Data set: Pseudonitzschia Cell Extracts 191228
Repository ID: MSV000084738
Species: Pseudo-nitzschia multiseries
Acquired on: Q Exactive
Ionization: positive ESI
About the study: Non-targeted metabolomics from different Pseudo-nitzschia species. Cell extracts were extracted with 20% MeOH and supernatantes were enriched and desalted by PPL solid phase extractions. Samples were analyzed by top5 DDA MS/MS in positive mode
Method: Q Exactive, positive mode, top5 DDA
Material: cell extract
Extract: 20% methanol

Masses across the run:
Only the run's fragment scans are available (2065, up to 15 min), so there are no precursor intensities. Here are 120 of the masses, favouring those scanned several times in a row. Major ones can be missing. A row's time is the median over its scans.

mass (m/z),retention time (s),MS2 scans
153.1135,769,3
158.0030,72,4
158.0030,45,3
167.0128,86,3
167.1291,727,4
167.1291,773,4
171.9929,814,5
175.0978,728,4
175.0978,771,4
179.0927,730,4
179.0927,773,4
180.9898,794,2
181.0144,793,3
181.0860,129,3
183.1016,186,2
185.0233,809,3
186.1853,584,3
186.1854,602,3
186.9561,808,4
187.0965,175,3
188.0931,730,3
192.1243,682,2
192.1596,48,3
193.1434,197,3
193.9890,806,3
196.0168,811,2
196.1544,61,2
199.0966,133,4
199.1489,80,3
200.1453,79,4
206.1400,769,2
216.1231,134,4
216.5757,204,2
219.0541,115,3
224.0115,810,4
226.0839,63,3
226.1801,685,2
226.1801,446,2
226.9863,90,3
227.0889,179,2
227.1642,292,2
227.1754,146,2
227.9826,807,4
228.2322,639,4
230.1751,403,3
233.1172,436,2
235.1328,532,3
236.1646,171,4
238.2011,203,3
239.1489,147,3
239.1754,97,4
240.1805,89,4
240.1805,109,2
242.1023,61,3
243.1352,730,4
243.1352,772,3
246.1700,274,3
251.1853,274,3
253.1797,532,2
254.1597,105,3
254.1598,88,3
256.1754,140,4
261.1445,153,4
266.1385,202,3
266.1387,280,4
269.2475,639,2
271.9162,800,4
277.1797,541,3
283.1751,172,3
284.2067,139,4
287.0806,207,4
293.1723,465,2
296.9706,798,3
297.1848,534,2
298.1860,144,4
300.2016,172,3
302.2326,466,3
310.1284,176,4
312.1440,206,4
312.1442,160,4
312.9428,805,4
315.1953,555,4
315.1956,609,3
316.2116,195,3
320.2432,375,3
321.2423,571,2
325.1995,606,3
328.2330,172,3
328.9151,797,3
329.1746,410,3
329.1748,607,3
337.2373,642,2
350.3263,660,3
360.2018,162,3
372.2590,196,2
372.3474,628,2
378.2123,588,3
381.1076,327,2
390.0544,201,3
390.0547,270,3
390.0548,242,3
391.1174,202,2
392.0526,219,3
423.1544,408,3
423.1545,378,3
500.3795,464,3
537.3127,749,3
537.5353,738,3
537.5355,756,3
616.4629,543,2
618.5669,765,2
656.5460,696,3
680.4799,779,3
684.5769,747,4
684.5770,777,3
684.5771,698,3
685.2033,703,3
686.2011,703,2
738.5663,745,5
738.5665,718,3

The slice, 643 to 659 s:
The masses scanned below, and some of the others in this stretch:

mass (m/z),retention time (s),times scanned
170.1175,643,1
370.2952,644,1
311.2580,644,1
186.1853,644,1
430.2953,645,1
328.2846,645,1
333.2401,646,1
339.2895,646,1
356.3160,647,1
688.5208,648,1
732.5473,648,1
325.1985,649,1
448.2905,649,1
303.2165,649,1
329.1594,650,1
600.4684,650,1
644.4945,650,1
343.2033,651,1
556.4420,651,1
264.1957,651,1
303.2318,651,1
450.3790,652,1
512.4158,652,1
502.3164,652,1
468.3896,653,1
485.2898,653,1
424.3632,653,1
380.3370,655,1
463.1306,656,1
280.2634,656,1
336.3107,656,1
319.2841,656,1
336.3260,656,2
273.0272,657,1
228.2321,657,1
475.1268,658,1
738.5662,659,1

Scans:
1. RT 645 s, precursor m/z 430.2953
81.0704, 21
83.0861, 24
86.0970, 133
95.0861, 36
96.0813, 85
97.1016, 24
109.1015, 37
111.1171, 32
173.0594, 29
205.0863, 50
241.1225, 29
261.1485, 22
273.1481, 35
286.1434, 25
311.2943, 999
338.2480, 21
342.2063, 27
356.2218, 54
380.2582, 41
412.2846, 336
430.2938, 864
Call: The ion is C26H40NO4+.

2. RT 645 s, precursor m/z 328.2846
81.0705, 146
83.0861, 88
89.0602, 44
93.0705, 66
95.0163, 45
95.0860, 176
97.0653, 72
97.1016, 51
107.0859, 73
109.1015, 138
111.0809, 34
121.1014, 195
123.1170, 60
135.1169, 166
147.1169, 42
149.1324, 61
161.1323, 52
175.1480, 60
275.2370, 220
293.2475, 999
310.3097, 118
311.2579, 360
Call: A weak lead: FA 19:2;O, C19H34O3, [M+NH4]+. (p = 0.51).
Assigned peaks: 293.2475: C19H33O2+ (H2O + NH3 lost); 275.2370: C19H31O+ (2 H2O + NH3 lost); 175.1480: C13H19+; 161.1323: C12H17+; 149.1324: C11H17+; 147.1169: C11H15+; 135.1169: C10H15+; 123.1170: C9H15+; 121.1014: C9H13+; 109.1015: C8H13+; 107.0859: C8H11+; 97.1016: C7H13+; 97.0653: C6H9O+; 95.0860: C7H11+; 93.0705: C7H9+; 83.0861: C6H11+; 81.0705: C6H9+

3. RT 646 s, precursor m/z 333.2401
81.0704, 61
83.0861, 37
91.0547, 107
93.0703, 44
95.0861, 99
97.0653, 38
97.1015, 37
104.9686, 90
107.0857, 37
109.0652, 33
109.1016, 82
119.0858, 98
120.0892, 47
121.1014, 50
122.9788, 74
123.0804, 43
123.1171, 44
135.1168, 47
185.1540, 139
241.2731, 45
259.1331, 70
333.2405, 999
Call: Comes out with scan 2, and the two masses fit one molecule, C19H34O3, as [M+NH4]+ there and [M+Na]+ here. The ion is then C19H34NaO3+.
Assigned peaks: 333.2405: precursor; 185.1540: C11H21O2+; 135.1168: C10H15+; 123.1171: C9H15+; 123.0804: C8H11O+; 121.1014: C9H13+; 119.0858: C9H11+; 109.1016: C8H13+; 109.0652: C7H9O+; 107.0857: C8H11+; 97.1015: C7H13+; 97.0653: C6H9O+; 95.0861: C7H11+; 93.0703: C7H9+; 91.0547: C7H7+; 83.0861: C6H11+; 81.0704: C6H9+

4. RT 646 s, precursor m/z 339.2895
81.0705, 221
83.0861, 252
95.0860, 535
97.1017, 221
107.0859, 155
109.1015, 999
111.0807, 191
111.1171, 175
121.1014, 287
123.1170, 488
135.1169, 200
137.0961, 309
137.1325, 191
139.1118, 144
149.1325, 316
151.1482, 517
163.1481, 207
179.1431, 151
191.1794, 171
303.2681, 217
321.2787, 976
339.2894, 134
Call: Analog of FA 18:2; mass difference +58.0419, +C3H6O. Ion C21H39O3+, neutral C21H38O3. The link is tentative.
Assigned peaks: 339.2894: precursor; 321.2787: C21H37O2+ (H2O lost); 303.2681: C21H35O+ (2 H2O lost); 179.1431: C12H19O+; 163.1481: C12H19+; 151.1482: C11H19+; 149.1325: C11H17+; 139.1118: C9H15O+; 137.1325: C10H17+; 137.0961: C9H13O+; 135.1169: C10H15+; 123.1170: C9H15+; 121.1014: C9H13+; 111.1171: C8H15+; 111.0807: C7H11O+; 109.1015: C8H13+; 107.0859: C8H11+; 97.1017: C7H13+; 95.0860: C7H11+; 83.0861: C6H11+; 81.0705: C6H9+

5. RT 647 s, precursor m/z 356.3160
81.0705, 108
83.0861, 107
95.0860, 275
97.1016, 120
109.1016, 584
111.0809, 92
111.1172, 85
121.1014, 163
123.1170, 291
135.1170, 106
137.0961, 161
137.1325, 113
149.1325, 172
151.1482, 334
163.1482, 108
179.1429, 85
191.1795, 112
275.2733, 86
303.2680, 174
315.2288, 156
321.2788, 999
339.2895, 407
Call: Likely formula C21H38O3 ([M+NH4]+, ion C21H42NO3+). (p = 0.98).
Assigned peaks: 339.2895: C21H39O3+ (NH3 lost); 321.2788: C21H37O2+ (H2O + NH3 lost); 275.2733: C20H35+; 191.1795: C14H23+; 179.1429: C12H19O+; 163.1482: C12H19+; 151.1482: C11H19+; 149.1325: C11H17+; 137.1325: C10H17+; 137.0961: C9H13O+; 135.1170: C10H15+; 123.1170: C9H15+; 121.1014: C9H13+; 111.1172: C8H15+; 111.0809: C7H11O+; 109.1016: C8H13+; 97.1016: C7H13+; 95.0860: C7H11+; 83.0861: C6H11+; 81.0705: C6H9+

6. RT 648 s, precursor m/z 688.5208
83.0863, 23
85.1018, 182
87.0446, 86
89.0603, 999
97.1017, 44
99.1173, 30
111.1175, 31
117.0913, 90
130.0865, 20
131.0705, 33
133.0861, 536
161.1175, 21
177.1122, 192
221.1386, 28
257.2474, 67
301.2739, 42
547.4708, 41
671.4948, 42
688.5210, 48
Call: Level 3: related to the [M+NH4]+ ion of Polidocanol, CCCCCCCCCCCCOCCOCCOCCOCCOCCOCCOCCOCCOCCO, with +C4H8O2 (+88.0524 Da). So [M+NH4]+ of C34H70O12. The link is tentative.
Assigned peaks: 688.5210: precursor; 671.4948: C34H71O12+ (NH3 lost); 301.2739: C18H37O3+; 257.2474: C16H33O2+; 221.1386: C10H21O5+; 177.1122: C8H17O4+; 161.1175: C8H17O3+; 133.0861: C6H13O3+; 131.0705: C6H11O3+; 117.0913: C6H13O2+; 111.1175: C8H15+; 99.1173: C7H15+; 97.1017: C7H13+; 89.0603: C4H9O2+; 87.0446: C4H7O2+; 85.1018: C6H13+; 83.0863: C6H11+

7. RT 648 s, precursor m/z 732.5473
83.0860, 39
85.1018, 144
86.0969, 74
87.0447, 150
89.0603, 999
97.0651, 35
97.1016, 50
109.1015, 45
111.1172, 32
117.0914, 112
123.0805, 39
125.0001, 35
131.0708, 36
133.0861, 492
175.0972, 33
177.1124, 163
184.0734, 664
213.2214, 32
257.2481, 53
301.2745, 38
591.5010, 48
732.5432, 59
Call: By mass alone: 133.0861 C6H13O3+, 117.0914 C6H13O2+, 97.1016 C7H13+, 89.0603 C4H9O2+, 87.0447 C4H7O2+, 86.0969 C5H12N+, 85.1018 C6H13+. Often a marker: 133.0861 (polyethylene glycol unit), 89.0603 (polyethylene glycol unit); isomers are possible.

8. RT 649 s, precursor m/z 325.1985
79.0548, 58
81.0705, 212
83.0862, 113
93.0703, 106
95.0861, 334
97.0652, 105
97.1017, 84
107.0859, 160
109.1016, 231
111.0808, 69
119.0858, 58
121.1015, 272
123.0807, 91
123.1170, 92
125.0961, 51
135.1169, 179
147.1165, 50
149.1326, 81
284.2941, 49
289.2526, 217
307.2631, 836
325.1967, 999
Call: By mass alone: 149.1326 C11H17+, 135.1169 C10H15+, 125.0961 C8H13O+, 123.1170 C9H15+, 123.0807 C8H11O+, 121.1015 C9H13+, 119.0858 C9H11+, 111.0808 C7H11O+, 109.1016 C8H13+, 107.0859 C8H11+, 97.1017 C7H13+, 97.0652 C6H9O+, 95.0861 C7H11+, 93.0703 C7H9+, 83.0862 C6H11+, 81.0705 C6H9+, 79.0548 C6H7+.

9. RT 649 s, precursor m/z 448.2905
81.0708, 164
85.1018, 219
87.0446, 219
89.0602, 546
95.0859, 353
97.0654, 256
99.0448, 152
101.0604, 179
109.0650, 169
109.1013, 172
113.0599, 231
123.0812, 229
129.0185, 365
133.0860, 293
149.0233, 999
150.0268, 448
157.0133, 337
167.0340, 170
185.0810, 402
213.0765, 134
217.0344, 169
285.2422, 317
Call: By mass alone: 167.0340 C8H7O4+, 157.0133 C6H5O5+, 149.0233 C8H5O3+, 133.0860 C6H13O3+, 129.0185 C5H5O4+, 123.0812 C8H11O+, 113.0599 C6H9O2+, 109.1013 C8H13+, 109.0650 C7H9O+, 101.0604 C5H9O2+, 97.0654 C6H9O+, 95.0859 C7H11+, 89.0602 C4H9O2+, 87.0446 C4H7O2+, 85.1018 C6H13+. Often a marker: 149.0233 (phthalate), 133.0860 (polyethylene glycol unit), 89.0602 (polyethylene glycol unit); isomers are possible.

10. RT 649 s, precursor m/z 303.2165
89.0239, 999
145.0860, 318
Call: Likely formula C16H30O5 ([M+H]+, ion C16H31O5+). (p = 0.99).
Assigned peaks: 145.0860: C7H13O3+; 89.0239: C3H5O3+

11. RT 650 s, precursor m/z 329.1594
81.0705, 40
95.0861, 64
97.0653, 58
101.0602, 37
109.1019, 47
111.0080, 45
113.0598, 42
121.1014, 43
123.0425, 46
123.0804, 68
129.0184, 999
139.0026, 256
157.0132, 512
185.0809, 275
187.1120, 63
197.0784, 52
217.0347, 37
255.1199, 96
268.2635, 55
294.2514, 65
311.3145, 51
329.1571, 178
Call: Ion formula probably C16H25O7+. (p = 0.61).
Assigned peaks: 329.1571: precursor; 187.1120: C13H15O+; 185.0809: C9H13O4+; 157.0132: C6H5O5+; 129.0184: C5H5O4+; 123.0804: C8H11O+; 121.1014: C9H13+; 113.0598: C6H9O2+; 111.0080: C5H3O3+; 109.1019: C8H13+; 97.0653: C6H9O+; 95.0861: C7H11+; 81.0705: C6H9+

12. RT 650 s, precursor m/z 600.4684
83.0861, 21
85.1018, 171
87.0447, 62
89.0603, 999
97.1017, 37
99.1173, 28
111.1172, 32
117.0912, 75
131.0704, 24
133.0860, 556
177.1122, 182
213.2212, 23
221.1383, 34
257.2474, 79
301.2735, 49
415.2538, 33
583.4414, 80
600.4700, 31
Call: [M+NH4]+ of C30H62O10; a weak lead is CCCCCCCCCCOCC(C)OCC(C)OCCOCCOCCOCCOCCOCCOCCO or something close to it. (p = 0.50). Class: Organooxygen compounds.
Assigned peaks: 600.4700: precursor; 257.2474: C16H33O2+; 177.1122: C8H17O4+; 133.0860: C6H13O3+; 117.0912: C6H13O2+; 89.0603: C4H9O2+; 87.0447: C4H7O2+; 85.1018: C6H13+

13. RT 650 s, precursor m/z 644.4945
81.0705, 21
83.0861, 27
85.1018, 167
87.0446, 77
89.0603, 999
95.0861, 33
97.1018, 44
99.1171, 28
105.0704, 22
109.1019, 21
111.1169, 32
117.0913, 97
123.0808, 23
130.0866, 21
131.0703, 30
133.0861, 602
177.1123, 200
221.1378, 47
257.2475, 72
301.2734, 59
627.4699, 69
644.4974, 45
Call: [M+NH4]+ of C32H66O11; a weak lead is CCCCCCCCCCCCOCCOCCOCCOCCOCCOCCOCCOCCOCCOCCO or something close to it. (p = 0.66).
Assigned peaks: 644.4974: precursor; 627.4699: C32H67O11+ (NH3 lost); 257.2475: C16H33O2+; 177.1123: C8H17O4+; 133.0861: C6H13O3+; 117.0913: C6H13O2+; 97.1018: C7H13+; 89.0603: C4H9O2+; 87.0446: C4H7O2+; 85.1018: C6H13+

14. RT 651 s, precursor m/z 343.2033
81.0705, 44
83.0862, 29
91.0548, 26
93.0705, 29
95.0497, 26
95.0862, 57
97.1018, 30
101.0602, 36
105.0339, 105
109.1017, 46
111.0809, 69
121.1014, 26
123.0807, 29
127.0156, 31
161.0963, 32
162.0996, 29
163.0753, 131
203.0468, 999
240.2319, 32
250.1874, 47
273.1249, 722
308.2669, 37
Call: Likely formula C18H31O4P ([M+H]+, ion C18H32O4P+). (p = 0.84).
Ranked candidates for C18H31O4P [M+H]+: CCC(C)(C)c1ccc(OP(=O)(OC)OC)c(C(C)(C)CC)c1 (in silico): 0.20; other: 0.80
Assigned peaks: 273.1249: C13H22O4P+ (C5H10 lost); 203.0468: C8H12O4P+; 111.0809: C7H11O+; 109.1017: C8H13+; 105.0339: C7H5O+; 95.0862: C7H11+; 81.0705: C6H9+

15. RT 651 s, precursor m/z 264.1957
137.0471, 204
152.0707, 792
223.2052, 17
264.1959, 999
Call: Likely formula C16H25NO2 ([M+H]+, ion C16H26NO2+). (p = 0.99).
Assigned peaks: 264.1959: precursor; 152.0707: C8H10NO2+; 137.0471: C7H7NO2+•

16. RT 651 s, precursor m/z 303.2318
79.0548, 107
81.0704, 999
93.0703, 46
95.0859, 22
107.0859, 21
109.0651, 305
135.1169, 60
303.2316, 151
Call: The ion is C20H31O2+. (p = 0.99).
Assigned peaks: 303.2316: precursor; 135.1169: C10H15+; 109.0651: C7H9O+; 93.0703: C7H9+; 81.0704: C6H9+; 79.0548: C6H7+

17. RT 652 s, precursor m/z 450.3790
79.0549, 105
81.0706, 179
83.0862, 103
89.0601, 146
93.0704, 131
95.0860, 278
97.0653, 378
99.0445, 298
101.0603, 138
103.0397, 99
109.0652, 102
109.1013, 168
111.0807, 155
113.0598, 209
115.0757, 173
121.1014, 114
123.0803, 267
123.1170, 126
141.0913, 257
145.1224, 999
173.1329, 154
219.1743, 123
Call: Ion formula probably C24H52NO6+. Another ion of the same compound would help confirm this. (p = 0.88).
Assigned peaks: 219.1743: C15H23O+; 173.1329: C13H17+; 145.1224: C8H17O2+; 141.0913: C8H13O2+; 123.1170: C9H15+; 123.0803: C8H11O+; 121.1014: C9H13+; 115.0757: C6H11O2+; 113.0598: C6H9O2+; 111.0807: C7H11O+; 109.1013: C8H13+; 109.0652: C7H9O+; 103.0397: C4H7O3+; 101.0603: C5H9O2+; 99.0445: C5H7O2+; 97.0653: C6H9O+; 95.0860: C7H11+; 93.0704: C7H9+; 83.0862: C6H11+; 81.0706: C6H9+; 79.0549: C6H7+

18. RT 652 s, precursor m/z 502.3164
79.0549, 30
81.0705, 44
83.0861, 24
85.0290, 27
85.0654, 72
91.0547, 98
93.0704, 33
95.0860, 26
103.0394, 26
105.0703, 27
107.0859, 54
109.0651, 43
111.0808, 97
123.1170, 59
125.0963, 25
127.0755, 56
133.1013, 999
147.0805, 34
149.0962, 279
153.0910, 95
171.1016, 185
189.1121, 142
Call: [M+NH4]+ of C29H40O6; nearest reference CCCc1ccc(C2OC(C(O)CO)C3OC(c4ccc(CCC)cc4)OC(CCC)C3O2)cc1, or a close isomer.
Assigned peaks: 189.1121: C9H17O4+; 171.1016: C9H15O3+; 153.0910: C9H13O2+; 149.0962: C10H13O+; 147.0805: C10H11O+; 133.1013: C10H13+; 109.0651: C7H9O+; 105.0703: C8H9+; 91.0547: C7H7+; 85.0654: C5H9O+; 79.0549: C6H7+

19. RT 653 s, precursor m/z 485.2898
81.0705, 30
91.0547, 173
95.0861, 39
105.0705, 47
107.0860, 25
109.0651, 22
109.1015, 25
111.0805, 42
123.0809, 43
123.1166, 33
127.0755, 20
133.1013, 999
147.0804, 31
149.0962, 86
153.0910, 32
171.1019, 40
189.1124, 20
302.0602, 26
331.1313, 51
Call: Comes out with scan 18, and together they fit one molecule, C29H40O6, as [M+NH4]+ there and [M+H]+ here. Likely CCCc1ccc(C2OC(C(O)CO)C3OC(c4ccc(CCC)cc4)OC(CCC)C3O2)cc1 (C29H40O6, [M+H]+). (p = 0.71).
Ranked candidates for C29H40O6 [M+H]+: CCCc1ccc(C2OC(C(O)CO)C3OC(c4ccc(CCC)cc4)OC(CCC)C3O2)cc1: 0.71; other: 0.29
Assigned peaks: 171.1019: C9H15O3+; 149.0962: C10H13O+; 133.1013: C10H13+; 123.0809: C8H11O+; 111.0805: C7H11O+; 105.0705: C8H9+; 91.0547: C7H7+ benzyl/tropylium

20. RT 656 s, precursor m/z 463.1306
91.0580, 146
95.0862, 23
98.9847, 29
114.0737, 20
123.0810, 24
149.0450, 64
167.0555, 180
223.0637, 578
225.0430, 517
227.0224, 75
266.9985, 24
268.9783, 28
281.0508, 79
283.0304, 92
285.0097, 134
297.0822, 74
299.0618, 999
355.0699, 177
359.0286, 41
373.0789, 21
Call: Likely siloxane background ion. (p = 0.97)

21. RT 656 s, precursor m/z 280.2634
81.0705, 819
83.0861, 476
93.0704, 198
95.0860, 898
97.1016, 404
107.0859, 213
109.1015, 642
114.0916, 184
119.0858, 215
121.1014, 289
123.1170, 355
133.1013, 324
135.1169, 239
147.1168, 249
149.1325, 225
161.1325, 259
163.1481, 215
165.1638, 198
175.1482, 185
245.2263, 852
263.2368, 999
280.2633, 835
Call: A weak lead: FA 18:2 amide, C18H33NO, [M+H]+. (p = 0.65).
Assigned peaks: 280.2633: precursor; 263.2368: C18H31O+ (NH3 lost); 245.2263: C18H29+ (H2O + NH3 lost); 165.1638: C12H21+; 163.1481: C12H19+; 149.1325: C11H17+; 147.1168: C11H15+; 135.1169: C10H15+; 133.1013: C10H13+; 123.1170: C9H15+; 121.1014: C9H13+; 119.0858: C9H11+; 114.0916: C6H12NO+; 109.1015: C8H13+; 107.0859: C8H11+; 97.1016: C7H13+; 95.0860: C7H11+; 93.0704: C7H9+; 83.0861: C6H11+; 81.0705: C6H9+

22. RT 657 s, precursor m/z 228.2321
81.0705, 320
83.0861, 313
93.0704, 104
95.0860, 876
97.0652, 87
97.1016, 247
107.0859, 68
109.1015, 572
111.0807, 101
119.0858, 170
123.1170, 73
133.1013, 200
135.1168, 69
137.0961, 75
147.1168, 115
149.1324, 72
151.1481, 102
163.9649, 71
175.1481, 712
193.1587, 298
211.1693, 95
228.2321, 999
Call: The ion is C14H30NO+. (p = 0.97).
Assigned peaks: 228.2321: precursor; 151.1481: C11H19+; 123.1170: C9H15+; 111.0807: C7H11O+; 109.1015: C8H13+; 107.0859: C8H11+; 97.1016: C7H13+; 97.0652: C6H9O+; 95.0860: C7H11+; 93.0704: C7H9+; 83.0861: C6H11+; 81.0705: C6H9+

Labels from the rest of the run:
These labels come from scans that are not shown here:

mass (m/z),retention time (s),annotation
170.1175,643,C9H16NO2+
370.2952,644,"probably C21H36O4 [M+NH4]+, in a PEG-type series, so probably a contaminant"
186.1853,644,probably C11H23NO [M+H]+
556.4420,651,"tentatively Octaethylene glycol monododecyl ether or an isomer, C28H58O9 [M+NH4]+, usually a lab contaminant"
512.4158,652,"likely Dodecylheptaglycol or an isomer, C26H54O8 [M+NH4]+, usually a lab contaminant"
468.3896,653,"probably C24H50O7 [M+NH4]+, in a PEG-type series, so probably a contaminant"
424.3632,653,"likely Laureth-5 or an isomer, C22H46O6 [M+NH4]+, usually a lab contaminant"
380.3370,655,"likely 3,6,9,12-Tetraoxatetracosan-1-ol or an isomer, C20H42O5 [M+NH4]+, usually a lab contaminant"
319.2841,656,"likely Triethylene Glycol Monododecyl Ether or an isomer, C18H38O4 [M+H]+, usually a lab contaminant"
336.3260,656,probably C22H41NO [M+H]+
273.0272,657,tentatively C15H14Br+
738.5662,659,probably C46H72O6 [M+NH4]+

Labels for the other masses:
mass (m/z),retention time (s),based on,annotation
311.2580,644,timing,probably [M+H]+ of the molecule that gives 328.2846 (tentatively FA 19:2;O)
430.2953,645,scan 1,probably C26H40NO4+
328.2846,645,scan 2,"tentatively FA 19:2;O, C19H34O3 [M+NH4]+"
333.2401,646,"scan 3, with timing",probably [M+Na]+ of the molecule that gives 328.2846 (tentatively FA 19:2;O)
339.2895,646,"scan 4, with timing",probably [M+H]+ of the molecule that gives 356.3160 (C21H38O3)
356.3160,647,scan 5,probably C21H38O3 [M+NH4]+
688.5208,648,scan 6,"probably C34H70O12 [M+NH4]+, in a PEG-type series, so probably a contaminant"
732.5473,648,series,"likely an ethoxylated polymer, in a series 44.026 Da apart in neutral mass"
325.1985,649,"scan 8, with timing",probably [M+Na]+ of the molecule that gives 303.2165 (C16H30O5)
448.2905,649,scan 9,no label
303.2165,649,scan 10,probably C16H30O5 [M+H]+
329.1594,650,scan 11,tentatively C16H25O7+
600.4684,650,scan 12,"tentatively CCCCCCCCCCOCC(C)OCC(C)OCCOCCOCCOCCOCCOCCOCCO or an isomer, C30H62O10 [M+NH4]+, usually a lab contaminant"
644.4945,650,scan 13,"tentatively CCCCCCCCCCCCOCCOCCOCCOCCOCCOCCOCCOCCOCCOCCO or an isomer, C32H66O11 [M+NH4]+, usually a lab contaminant"
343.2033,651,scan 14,probably C18H31O4P [M+H]+
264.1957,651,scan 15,probably C16H25NO2 [M+H]+
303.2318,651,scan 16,C20H31O2+
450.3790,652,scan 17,tentatively C24H52NO6+
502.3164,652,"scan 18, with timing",probably [M+NH4]+ of the molecule that gives 485.2898 (C29H40O6)
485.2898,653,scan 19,"likely CCCc1ccc(C2OC(C(O)CO)C3OC(c4ccc(CCC)cc4)OC(CCC)C3O2)cc1, C29H40O6 [M+H]+"
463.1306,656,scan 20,probably a siloxane background ion
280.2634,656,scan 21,"tentatively FA 18:2 amide, C18H33NO [M+H]+"
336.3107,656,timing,"probably [M+NH4]+ of the molecule that gives 319.2841 (likely Triethylene Glycol Monododecyl Ether or an isomer), usually a lab contaminant"
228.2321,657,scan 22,C14H30NO+
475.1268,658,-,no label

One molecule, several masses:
- At 645 s, 3 masses probably come from one molecule, tentatively FA 19:2;O (C19H34O3): 328.2846 [M+NH4]+, 311.2580 [M+H]+ and 333.2401 [M+Na]+.
- At 647 s, 2 masses probably come from one molecule, C21H38O3: 356.3160 [M+NH4]+ and 339.2895 [M+H]+.
- At 649 s, 2 masses probably come from one molecule, C16H30O5: 303.2165 [M+H]+ and 325.1985 [M+Na]+.
- At 653 s, 2 masses probably come from one molecule, likely CCCc1ccc(C2OC(C(O)CO)C3OC(c4ccc(CCC)cc4)OC(CCC)C3O2)cc1 (C29H40O6): 485.2898 [M+H]+ and 502.3164 [M+NH4]+.
- At 656 s, 2 masses probably come from one molecule, likely Triethylene Glycol Monododecyl Ether or an isomer (C18H38O4), usually a lab contaminant: 319.2841 [M+H]+ and 336.3107 [M+NH4]+.